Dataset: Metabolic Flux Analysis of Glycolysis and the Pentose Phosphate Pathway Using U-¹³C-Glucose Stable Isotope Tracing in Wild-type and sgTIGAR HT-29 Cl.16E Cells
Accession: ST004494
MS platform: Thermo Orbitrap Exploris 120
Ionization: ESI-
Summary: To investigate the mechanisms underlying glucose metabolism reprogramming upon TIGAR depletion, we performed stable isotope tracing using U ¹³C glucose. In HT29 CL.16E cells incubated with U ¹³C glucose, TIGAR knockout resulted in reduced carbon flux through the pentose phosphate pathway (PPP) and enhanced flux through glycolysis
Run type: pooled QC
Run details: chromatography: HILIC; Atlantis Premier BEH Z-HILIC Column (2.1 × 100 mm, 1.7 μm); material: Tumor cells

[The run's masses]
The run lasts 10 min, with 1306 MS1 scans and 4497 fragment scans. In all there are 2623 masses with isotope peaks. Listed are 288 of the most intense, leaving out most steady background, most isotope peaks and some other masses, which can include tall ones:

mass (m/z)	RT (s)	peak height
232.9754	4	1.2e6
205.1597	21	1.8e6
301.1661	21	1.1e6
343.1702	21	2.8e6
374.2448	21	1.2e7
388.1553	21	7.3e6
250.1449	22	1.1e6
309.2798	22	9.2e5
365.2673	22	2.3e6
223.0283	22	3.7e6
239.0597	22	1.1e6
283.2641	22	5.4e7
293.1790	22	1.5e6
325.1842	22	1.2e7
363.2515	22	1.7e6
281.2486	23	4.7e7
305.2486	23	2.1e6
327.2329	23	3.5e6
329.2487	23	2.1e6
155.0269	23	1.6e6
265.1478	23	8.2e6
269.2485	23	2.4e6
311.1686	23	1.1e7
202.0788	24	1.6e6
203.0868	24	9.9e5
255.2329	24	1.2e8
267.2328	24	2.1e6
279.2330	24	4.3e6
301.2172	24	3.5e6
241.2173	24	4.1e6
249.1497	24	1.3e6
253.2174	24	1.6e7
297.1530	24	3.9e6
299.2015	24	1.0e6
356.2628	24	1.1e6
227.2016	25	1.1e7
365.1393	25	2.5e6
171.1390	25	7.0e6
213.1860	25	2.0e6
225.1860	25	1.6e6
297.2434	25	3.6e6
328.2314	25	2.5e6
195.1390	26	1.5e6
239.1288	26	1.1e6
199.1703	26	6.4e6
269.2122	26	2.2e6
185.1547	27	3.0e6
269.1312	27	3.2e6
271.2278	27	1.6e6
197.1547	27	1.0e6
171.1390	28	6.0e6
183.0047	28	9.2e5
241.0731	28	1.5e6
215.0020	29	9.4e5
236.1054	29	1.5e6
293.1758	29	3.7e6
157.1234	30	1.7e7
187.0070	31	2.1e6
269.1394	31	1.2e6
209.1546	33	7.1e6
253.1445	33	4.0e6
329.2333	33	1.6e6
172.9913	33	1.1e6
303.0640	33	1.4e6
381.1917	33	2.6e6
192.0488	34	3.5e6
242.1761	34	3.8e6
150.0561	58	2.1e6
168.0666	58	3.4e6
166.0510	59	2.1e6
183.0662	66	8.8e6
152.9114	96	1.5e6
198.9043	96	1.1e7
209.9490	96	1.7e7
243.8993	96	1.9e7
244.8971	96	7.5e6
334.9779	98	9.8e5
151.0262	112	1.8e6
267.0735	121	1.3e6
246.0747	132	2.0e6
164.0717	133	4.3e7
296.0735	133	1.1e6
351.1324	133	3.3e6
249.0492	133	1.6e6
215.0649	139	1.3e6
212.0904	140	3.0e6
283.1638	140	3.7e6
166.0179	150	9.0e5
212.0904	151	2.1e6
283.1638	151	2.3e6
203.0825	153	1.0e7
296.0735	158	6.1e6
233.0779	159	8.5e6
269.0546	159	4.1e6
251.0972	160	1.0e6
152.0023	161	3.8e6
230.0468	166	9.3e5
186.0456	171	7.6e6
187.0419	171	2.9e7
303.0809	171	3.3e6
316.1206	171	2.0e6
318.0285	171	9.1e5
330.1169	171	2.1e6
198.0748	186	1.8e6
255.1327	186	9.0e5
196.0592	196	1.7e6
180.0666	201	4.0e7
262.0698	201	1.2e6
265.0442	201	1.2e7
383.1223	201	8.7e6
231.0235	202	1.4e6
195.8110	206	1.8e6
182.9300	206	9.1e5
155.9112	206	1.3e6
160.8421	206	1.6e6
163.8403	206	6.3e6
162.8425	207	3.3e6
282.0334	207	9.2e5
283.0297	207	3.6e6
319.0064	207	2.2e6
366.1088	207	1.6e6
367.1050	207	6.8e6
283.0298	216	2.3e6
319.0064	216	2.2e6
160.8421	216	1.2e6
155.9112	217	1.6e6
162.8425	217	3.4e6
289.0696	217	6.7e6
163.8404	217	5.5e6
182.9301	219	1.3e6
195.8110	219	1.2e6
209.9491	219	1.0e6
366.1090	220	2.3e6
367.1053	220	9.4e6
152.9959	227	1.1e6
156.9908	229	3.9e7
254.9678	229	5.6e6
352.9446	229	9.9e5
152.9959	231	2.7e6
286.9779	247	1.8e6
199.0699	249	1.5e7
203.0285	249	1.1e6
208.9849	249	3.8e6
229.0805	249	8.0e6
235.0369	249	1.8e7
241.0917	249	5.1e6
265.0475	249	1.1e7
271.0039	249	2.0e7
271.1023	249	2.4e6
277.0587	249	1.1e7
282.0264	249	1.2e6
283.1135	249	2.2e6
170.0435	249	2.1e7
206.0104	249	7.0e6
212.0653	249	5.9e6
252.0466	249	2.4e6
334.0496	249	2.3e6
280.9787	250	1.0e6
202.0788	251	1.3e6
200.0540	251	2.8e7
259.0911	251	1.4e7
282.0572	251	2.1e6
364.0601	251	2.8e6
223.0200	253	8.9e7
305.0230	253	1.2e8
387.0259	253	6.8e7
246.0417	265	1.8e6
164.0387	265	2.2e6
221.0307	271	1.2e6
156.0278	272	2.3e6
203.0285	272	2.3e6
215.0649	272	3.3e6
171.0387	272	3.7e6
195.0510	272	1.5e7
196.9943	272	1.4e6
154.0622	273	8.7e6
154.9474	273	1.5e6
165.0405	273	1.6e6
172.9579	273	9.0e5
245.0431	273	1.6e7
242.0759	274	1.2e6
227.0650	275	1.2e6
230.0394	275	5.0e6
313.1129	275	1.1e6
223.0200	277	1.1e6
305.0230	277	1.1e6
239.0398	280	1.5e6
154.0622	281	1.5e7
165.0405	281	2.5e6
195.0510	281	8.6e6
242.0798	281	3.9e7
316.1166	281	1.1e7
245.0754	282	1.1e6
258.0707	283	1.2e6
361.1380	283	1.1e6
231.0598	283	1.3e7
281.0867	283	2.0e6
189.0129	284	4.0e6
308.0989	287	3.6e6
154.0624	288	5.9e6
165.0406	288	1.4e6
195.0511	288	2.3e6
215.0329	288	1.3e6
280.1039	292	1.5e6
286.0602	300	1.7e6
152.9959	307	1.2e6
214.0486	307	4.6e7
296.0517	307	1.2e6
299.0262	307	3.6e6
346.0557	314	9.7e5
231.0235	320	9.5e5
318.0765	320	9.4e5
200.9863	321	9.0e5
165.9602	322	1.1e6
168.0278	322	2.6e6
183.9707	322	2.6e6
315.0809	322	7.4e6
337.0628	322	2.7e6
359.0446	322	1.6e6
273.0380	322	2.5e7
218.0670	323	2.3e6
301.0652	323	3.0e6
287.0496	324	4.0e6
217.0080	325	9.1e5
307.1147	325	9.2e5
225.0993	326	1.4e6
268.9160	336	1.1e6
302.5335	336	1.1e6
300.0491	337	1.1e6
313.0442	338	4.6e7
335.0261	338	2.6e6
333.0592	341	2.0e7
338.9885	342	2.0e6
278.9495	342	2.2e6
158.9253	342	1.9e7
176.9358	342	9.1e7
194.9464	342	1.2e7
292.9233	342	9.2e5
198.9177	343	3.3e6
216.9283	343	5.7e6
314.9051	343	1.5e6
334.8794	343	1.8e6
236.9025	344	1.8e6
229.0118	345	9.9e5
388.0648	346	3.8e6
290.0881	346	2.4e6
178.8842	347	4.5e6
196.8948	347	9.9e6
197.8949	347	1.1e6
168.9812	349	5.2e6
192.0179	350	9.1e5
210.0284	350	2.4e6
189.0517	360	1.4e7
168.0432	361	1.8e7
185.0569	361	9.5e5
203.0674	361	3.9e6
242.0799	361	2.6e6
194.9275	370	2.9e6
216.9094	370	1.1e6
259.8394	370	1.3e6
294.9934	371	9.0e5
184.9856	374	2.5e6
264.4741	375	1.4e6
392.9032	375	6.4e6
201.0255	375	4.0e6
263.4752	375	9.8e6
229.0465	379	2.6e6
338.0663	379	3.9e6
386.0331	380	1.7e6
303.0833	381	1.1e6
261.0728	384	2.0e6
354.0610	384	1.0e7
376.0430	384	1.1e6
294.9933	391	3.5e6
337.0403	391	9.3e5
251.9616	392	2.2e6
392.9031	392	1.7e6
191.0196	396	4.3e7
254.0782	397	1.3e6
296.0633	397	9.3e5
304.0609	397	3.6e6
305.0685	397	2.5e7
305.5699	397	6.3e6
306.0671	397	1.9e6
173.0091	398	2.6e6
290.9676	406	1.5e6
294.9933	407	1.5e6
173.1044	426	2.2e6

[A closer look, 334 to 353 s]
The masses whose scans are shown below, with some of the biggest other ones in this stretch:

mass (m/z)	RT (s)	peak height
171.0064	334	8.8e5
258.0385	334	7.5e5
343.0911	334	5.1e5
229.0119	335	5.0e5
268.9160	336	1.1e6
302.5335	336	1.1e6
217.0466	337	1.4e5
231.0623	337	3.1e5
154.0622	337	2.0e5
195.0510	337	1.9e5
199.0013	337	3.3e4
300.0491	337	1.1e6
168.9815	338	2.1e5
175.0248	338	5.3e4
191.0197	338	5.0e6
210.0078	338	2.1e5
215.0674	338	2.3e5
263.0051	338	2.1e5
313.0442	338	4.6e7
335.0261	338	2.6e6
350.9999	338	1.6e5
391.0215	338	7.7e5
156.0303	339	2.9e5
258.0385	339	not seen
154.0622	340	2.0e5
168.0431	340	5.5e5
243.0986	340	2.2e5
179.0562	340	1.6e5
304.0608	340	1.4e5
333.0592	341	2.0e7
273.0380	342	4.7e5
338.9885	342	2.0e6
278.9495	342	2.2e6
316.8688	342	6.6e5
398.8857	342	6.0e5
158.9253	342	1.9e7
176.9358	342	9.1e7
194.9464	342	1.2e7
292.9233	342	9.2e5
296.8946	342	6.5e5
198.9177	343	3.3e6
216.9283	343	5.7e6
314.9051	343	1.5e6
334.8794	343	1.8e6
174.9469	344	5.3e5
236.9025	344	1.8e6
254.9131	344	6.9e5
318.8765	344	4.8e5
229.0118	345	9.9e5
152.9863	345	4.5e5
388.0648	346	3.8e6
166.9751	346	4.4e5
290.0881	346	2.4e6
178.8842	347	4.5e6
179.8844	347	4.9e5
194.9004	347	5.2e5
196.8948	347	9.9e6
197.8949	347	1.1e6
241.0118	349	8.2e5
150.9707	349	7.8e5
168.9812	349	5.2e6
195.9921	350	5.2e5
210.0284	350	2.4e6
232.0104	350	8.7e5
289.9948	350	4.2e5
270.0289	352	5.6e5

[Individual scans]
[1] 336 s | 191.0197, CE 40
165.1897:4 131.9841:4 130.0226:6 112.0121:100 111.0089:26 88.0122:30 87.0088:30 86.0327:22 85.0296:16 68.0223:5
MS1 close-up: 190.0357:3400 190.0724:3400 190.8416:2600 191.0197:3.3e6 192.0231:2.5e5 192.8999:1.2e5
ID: The ion is C6H7O7-. Some main peaks are unassigned, so the spectrum may be mixed.

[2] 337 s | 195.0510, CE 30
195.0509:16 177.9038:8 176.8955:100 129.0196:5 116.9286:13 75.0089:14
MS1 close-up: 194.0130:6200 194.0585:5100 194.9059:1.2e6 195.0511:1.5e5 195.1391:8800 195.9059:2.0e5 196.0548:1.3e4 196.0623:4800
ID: Best ion formula, uncertain: C6H11O7-. The spectrum may be mixed.

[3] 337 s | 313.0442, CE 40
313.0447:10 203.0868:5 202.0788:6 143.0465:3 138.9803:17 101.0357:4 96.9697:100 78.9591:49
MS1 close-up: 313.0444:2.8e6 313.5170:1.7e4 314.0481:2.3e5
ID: [M-H]- of C8H15N2O9P; best candidate, uncertain: Phosphoribosyl-N-formylglycineamide, O=CNCC(=O)NC1OC(COP(=O)(O)O)C(O)C1O.
Candidates for C8H15N2O9P [M-H]-, with the chance of each:
  Phosphoribosyl-N-formylglycineamide, O=CNCC(=O)NC1OC(COP(=O)(O)O)C(O)C1O, p=0.67
  O=CNCC(=O)NC1OCC(O)C(O)C1OP(=O)(O)O, p=0.03
  none of these, p=0.30
Peak formulas, by exact mass:
  313.0447 precursor
  138.9803 C2H4O5P-
  101.0357 C3H5N2O2-
  96.9697 H2O4P-
  78.9591 O3P-

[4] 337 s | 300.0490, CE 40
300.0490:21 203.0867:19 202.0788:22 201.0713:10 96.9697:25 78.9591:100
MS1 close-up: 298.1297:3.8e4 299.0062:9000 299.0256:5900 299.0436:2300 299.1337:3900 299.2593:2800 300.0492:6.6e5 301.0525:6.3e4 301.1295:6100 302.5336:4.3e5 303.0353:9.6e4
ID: [M-H]- of C8H16NO9P; best candidate, uncertain: N-Acetyl-D-Glucosamine 6-Phosphate, CC(=O)NC1C(O)OC(COP(=O)(O)O)C(O)C1O.
Candidates for C8H16NO9P [M-H]-, with the chance of each:
  N-Acetyl-D-Glucosamine 6-Phosphate, CC(=O)NC1C(O)OC(COP(=O)(O)O)C(O)C1O, p=0.58
  CC(=O)NC(C=O)C(O)C(O)C(O)COP(=O)(O)O, p=0.07
  none of these, p=0.35
Peak formulas, by exact mass:
  300.0490 precursor
  96.9697 H2O4P-
  78.9591 O3P-

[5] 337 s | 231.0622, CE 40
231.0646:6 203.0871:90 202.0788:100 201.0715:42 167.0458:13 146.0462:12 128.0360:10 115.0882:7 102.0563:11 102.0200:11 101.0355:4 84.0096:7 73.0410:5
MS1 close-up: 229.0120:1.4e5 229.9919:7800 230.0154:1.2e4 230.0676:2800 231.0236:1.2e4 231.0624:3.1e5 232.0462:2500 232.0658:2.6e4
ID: The ion is C8H11N2O6-. This scan alone may not settle the call. Some main peaks are unassigned, so the spectrum may be mixed.

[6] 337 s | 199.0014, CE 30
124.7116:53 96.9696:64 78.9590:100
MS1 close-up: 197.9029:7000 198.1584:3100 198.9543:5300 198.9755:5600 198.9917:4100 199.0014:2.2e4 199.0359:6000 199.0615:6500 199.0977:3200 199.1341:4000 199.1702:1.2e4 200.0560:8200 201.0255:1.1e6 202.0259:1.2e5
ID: C4H8O7P-; most likely C4H9O7P as [M-H]-. No structure assigned. The spectrum may be mixed.
Candidates for C4H9O7P [M-H]-, with the chance of each:
  COC(=O)C(O)COP(=O)(O)O (in silico), p=0.11
  Erythrose 4-phosphate, O=CC(O)C(O)COP(=O)(O)O, p=0.10
  COC(COP(=O)(O)O)C(=O)O (in silico), p=0.05
  none of these, p=0.74
Peak formulas, by exact mass:
  96.9696 H2O4P-
  78.9590 O3P-

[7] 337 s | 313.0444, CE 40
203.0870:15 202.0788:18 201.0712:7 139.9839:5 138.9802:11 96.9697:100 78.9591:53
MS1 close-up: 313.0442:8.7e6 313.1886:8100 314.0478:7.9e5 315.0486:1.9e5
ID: [M-H]- of C8H15N2O9P; best candidate, uncertain: Phosphoribosyl-N-formylglycineamide, O=CNCC(=O)NC1OC(COP(=O)(O)O)C(O)C1O.
Candidates for C8H15N2O9P [M-H]-, with the chance of each:
  Phosphoribosyl-N-formylglycineamide, O=CNCC(=O)NC1OC(COP(=O)(O)O)C(O)C1O, p=0.65
  O=CNCC(=O)NC1OCC(O)C(O)C1OP(=O)(O)O, p=0.03
  none of these, p=0.32
Peak formulas, by exact mass:
  138.9802 C2H4O5P-
  96.9697 H2O4P-
  78.9591 O3P-

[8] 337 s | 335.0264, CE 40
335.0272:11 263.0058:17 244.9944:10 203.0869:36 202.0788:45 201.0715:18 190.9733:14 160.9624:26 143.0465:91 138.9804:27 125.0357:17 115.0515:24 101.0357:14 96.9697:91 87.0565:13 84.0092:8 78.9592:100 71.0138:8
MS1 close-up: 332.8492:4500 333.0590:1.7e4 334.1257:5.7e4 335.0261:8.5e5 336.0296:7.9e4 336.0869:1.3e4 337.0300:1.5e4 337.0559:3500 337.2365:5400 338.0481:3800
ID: Elutes with scan 3, and together they fit one molecule, C8H15N2O9P, as [M-H]- there and [M+Na-2H]- here. [M+Na-2H]- of C8H15N2O9P; best candidate, uncertain: Phosphoribosyl-N-formylglycineamide, O=CNCC(=O)NC1OC(COP(=O)(O)O)C(O)C1O. This ion alone may not settle the call.
Peak formulas, by exact mass:
  335.0272 precursor
  263.0058 C5H9N2NaO7P-
  190.9733 C3H5NaO6P-
  160.9624 C2H3NaO5P-
  143.0465 C5H7N2O3-
  138.9804 C2H4O5P-
  125.0357 C5H5N2O2-
  115.0515 C4H7N2O2-
  101.0357 C3H5N2O2-
  96.9697 H2O4P-
  87.0565 C3H7N2O-
  84.0092 C3H2NO2-
  78.9592 O3P-
  71.0138 C3H3O2-

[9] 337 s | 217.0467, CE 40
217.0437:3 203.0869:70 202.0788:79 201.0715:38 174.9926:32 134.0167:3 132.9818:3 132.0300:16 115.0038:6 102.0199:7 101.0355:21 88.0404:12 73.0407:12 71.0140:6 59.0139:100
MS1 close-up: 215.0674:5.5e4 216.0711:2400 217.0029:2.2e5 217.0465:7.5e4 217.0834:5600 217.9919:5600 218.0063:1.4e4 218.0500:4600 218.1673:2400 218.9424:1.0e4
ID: Fragments with one fitting formula: 115.0038 C4H3O4-, 102.0199 C3H4NO3-, 101.0355 C3H5N2O2-, 88.0404 C3H6NO2-, 73.0407 C2H5N2O-, 71.0140 C3H3O2-, 59.0139 C2H3O2-. No formula scored well. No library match. The spectrum may be mixed.

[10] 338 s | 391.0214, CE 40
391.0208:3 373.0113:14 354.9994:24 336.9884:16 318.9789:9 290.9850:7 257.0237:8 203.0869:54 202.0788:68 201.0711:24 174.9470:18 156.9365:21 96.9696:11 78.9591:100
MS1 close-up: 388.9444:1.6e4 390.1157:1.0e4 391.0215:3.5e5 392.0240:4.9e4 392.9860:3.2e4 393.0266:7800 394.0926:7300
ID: Losses from the precursor: H2O to 373.0113, 2 H2O to 354.9994. No formula scored well. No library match.

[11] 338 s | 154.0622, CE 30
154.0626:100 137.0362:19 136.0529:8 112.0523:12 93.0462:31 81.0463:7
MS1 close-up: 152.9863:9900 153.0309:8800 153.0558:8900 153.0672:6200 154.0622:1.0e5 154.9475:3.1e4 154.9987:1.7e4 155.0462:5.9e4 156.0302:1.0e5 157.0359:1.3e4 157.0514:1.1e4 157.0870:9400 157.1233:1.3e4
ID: The ion is C6H8N3O2-.
Peak formulas, by exact mass:
  154.0626 precursor
  137.0362 C6H5N2O2-
  112.0523 C4H6N3O-
  93.0462 C5H5N2-
  81.0463 C4H5N2-

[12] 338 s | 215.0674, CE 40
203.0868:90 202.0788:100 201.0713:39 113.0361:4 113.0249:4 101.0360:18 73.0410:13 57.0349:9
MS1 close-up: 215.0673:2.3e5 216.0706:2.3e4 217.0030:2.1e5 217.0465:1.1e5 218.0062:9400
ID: Fragments with one fitting formula: 101.0360 C3H5N2O2-, 73.0410 C2H5N2O-, 57.0349 C3H5O-. No formula scored well. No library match.

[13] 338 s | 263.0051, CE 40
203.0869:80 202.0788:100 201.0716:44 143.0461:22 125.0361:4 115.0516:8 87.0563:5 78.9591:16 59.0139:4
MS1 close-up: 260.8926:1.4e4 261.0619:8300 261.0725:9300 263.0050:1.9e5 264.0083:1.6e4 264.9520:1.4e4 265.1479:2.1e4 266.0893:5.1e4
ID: No formula scored well. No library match.

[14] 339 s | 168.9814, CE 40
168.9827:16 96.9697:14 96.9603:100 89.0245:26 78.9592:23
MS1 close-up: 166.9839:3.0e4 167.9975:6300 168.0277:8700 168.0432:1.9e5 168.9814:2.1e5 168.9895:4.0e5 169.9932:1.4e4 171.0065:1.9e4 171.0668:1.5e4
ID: C3H5O6S-; most likely C3H6O6S as [M-H]-. No structure assigned. The spectrum may be mixed.
Candidates for C3H6O6S [M-H]-, with the chance of each:
  Glycerone sulfate, O=C(CO)COS(=O)(=O)O, p=0.14
  2-O-sulfolactic acid, CC(OS(=O)(=O)O)C(=O)O, p=0.08
  none of these, p=0.78
Peak formulas, by exact mass:
  168.9827 precursor
  96.9603 HO4S-
  89.0245 C3H5O3-

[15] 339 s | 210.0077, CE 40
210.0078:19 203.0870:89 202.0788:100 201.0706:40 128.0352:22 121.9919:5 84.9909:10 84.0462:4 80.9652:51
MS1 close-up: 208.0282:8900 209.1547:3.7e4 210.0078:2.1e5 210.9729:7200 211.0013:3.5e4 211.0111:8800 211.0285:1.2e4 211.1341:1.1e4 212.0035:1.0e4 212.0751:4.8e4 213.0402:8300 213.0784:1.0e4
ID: Losses from the precursor: C5H7NO3 to 80.9652. Fragments with one fitting formula: 128.0352 C5H6NO3-. No formula scored well. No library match.

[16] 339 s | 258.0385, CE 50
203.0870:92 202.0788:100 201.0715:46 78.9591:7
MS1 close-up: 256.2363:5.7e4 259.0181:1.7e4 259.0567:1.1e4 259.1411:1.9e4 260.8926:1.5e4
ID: Best ion formula, uncertain: C6H13NO8P-. This scan alone may not settle the call. Some main peaks are unassigned, so the spectrum may be mixed.

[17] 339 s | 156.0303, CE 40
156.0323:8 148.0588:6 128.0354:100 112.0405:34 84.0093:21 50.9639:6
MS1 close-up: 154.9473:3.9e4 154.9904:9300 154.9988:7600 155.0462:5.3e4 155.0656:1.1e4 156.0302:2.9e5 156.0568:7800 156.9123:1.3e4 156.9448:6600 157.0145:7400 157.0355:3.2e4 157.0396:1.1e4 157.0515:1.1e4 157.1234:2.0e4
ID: The ion is C6H6NO4-.
Peak formulas, by exact mass:
  128.0354 C5H6NO3-
  112.0405 C5H6NO2-
  84.0093 C3H2NO2-

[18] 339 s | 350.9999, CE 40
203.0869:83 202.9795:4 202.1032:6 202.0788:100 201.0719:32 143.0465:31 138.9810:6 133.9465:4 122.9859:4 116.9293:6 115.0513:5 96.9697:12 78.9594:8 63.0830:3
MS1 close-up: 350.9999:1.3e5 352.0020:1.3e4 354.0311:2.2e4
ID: Fragments with one fitting formula: 143.0465 C5H7N2O3-, 115.0513 C4H7N2O2-. No formula scored well. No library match.

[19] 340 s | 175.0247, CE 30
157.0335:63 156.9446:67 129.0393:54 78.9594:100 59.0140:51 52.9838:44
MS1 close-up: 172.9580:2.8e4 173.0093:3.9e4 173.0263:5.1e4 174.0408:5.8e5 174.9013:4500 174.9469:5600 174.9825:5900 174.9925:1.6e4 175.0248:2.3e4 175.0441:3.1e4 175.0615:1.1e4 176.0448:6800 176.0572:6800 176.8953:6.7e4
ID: Best ion formula, uncertain: C6H7O6-. Some main peaks are unassigned, so the spectrum may be mixed. The spectrum may be mixed.

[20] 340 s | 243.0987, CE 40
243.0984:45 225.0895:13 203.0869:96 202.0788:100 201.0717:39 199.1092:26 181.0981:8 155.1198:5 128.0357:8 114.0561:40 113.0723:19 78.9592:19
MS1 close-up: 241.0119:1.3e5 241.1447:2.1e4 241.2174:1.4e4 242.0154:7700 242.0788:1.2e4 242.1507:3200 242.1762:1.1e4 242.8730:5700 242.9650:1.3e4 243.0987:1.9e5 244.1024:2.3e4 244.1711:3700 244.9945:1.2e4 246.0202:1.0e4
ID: Best ion formula, uncertain: C10H15N2O5-. The call may need more than this one scan. Some main peaks are unassigned, so the spectrum may be mixed.

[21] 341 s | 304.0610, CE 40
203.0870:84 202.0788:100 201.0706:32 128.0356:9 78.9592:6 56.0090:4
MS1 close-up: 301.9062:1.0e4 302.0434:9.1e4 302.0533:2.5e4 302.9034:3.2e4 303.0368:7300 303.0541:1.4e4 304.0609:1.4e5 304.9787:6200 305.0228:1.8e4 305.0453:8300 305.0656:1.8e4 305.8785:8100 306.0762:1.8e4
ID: Fragments with one fitting formula: 128.0356 C5H6NO3-. Ranked ion formulas (unconfirmed): C16H12F2NOS- 0.16. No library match.

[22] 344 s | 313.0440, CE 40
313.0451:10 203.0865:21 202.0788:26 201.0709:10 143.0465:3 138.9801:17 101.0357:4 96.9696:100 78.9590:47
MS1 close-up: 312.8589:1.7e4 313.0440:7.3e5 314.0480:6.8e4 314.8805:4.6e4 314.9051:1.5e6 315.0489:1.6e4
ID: [M-H]- of C8H15N2O9P; best candidate, uncertain: Phosphoribosyl-N-formylglycineamide, O=CNCC(=O)NC1OC(COP(=O)(O)O)C(O)C1O.
Candidates for C8H15N2O9P [M-H]-, with the chance of each:
  Phosphoribosyl-N-formylglycineamide, O=CNCC(=O)NC1OC(COP(=O)(O)O)C(O)C1O, p=0.64
  O=CNCC(=O)NC1OCC(O)C(O)C1OP(=O)(O)O, p=0.03
  none of these, p=0.33
Peak formulas, by exact mass:
  313.0451 precursor
  138.9801 C2H4O5P-
  96.9696 H2O4P-
  78.9590 O3P-

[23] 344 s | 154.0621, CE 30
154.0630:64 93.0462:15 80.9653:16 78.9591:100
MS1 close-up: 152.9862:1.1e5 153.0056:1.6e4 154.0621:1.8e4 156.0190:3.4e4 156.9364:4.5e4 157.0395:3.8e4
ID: Best ion formula, uncertain: C6H8N3O2-.

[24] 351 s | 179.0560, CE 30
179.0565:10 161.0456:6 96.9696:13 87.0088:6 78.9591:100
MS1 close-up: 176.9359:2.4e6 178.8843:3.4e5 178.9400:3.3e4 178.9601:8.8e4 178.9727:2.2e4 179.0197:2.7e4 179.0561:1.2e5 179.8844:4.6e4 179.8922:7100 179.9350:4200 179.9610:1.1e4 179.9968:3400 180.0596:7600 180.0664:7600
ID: Best ion formula, uncertain: C6H11O6-. This scan alone may not settle the call. Some main peaks are unassigned, so the spectrum may be mixed. The spectrum may be mixed.

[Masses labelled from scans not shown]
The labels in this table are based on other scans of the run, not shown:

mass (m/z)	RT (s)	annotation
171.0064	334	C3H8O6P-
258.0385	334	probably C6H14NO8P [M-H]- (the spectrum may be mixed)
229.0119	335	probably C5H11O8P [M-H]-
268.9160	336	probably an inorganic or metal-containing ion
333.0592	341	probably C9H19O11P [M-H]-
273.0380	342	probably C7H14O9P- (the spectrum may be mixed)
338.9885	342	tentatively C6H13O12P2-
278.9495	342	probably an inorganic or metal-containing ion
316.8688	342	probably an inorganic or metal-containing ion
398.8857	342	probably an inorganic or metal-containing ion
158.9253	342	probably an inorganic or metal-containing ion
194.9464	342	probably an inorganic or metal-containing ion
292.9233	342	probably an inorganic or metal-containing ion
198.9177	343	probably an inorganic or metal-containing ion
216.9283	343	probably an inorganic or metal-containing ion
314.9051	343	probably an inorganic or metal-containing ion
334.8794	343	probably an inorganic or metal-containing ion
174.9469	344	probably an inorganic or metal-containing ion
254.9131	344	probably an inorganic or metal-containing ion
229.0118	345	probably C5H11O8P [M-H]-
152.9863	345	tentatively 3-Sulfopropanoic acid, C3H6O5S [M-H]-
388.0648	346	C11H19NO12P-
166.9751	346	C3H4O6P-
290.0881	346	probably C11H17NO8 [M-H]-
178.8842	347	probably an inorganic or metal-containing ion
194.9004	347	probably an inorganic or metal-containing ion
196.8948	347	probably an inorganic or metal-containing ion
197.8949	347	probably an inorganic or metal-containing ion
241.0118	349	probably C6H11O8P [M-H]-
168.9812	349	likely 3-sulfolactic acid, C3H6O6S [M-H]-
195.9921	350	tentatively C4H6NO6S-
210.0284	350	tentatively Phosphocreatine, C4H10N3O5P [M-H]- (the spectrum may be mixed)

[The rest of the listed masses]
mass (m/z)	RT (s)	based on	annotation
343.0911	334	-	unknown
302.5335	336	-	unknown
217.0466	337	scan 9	unknown
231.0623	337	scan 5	probably C8H11N2O6- (the spectrum may be mixed)
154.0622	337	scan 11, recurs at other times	C6H8N3O2- (perhaps background, or a peak's tail)
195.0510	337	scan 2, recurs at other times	tentatively C6H11O7- (the spectrum may be mixed) (perhaps background, or a peak's tail)
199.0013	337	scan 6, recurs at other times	probably C4H9O7P [M-H]- (the spectrum may be mixed) (perhaps background, or a peak's tail)
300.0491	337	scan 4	tentatively N-Acetyl-D-Glucosamine 6-Phosphate, C8H16NO9P [M-H]-
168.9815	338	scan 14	probably C3H6O6S [M-H]- (the spectrum may be mixed)
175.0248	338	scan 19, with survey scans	probably an isotope peak of 173.0263, and not the ion that its scan alone suggests
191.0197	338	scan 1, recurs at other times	probably C6H7O7- (the spectrum may be mixed) (perhaps background, or a peak's tail)
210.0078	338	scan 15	unknown
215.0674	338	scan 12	unknown
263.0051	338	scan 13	unknown
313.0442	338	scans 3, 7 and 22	tentatively Phosphoribosyl-N-formylglycineamide, C8H15N2O9P [M-H]-
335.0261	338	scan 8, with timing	probably [M+Na-2H]- of the molecule that gives 313.0442 (tentatively Phosphoribosyl-N-formylglycineamide)
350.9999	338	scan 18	unknown
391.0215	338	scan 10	unknown
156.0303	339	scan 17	C6H6NO4-
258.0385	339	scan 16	tentatively C6H13NO8P- (the spectrum may be mixed) (not in the survey scan, so doubtful)
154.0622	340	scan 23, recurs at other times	tentatively C6H8N3O2- (perhaps background, or a peak's tail)
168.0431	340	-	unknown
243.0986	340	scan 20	tentatively C10H15N2O5- (the spectrum may be mixed)
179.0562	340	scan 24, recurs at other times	tentatively C6H11O6- (the spectrum may be mixed) (perhaps background, or a peak's tail)
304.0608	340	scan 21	unknown
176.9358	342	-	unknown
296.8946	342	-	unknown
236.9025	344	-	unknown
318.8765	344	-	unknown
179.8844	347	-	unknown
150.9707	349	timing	probably [M-H-H2O]- of the molecule that gives 168.9812 (likely 3-sulfolactic acid)
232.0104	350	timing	probably [M+Na-2H]- of the molecule that gives 210.0284 (tentatively Phosphocreatine)
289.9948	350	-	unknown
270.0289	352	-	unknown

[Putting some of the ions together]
- At 338 s, 2 masses probably come from one molecule, tentatively Phosphoribosyl-N-formylglycineamide (C8H15N2O9P): 313.0442 [M-H]- and 335.0261 [M+Na-2H]-.
- At 349 s, 2 masses probably come from one molecule, likely 3-sulfolactic acid (C3H6O6S): 168.9812 [M-H]- and 150.9707 [M-H-H2O]-.
- At 350 s, 2 masses probably come from one molecule, tentatively Phosphocreatine (C4H10N3O5P): 210.0284 [M-H]- and 232.0104 [M+Na-2H]-.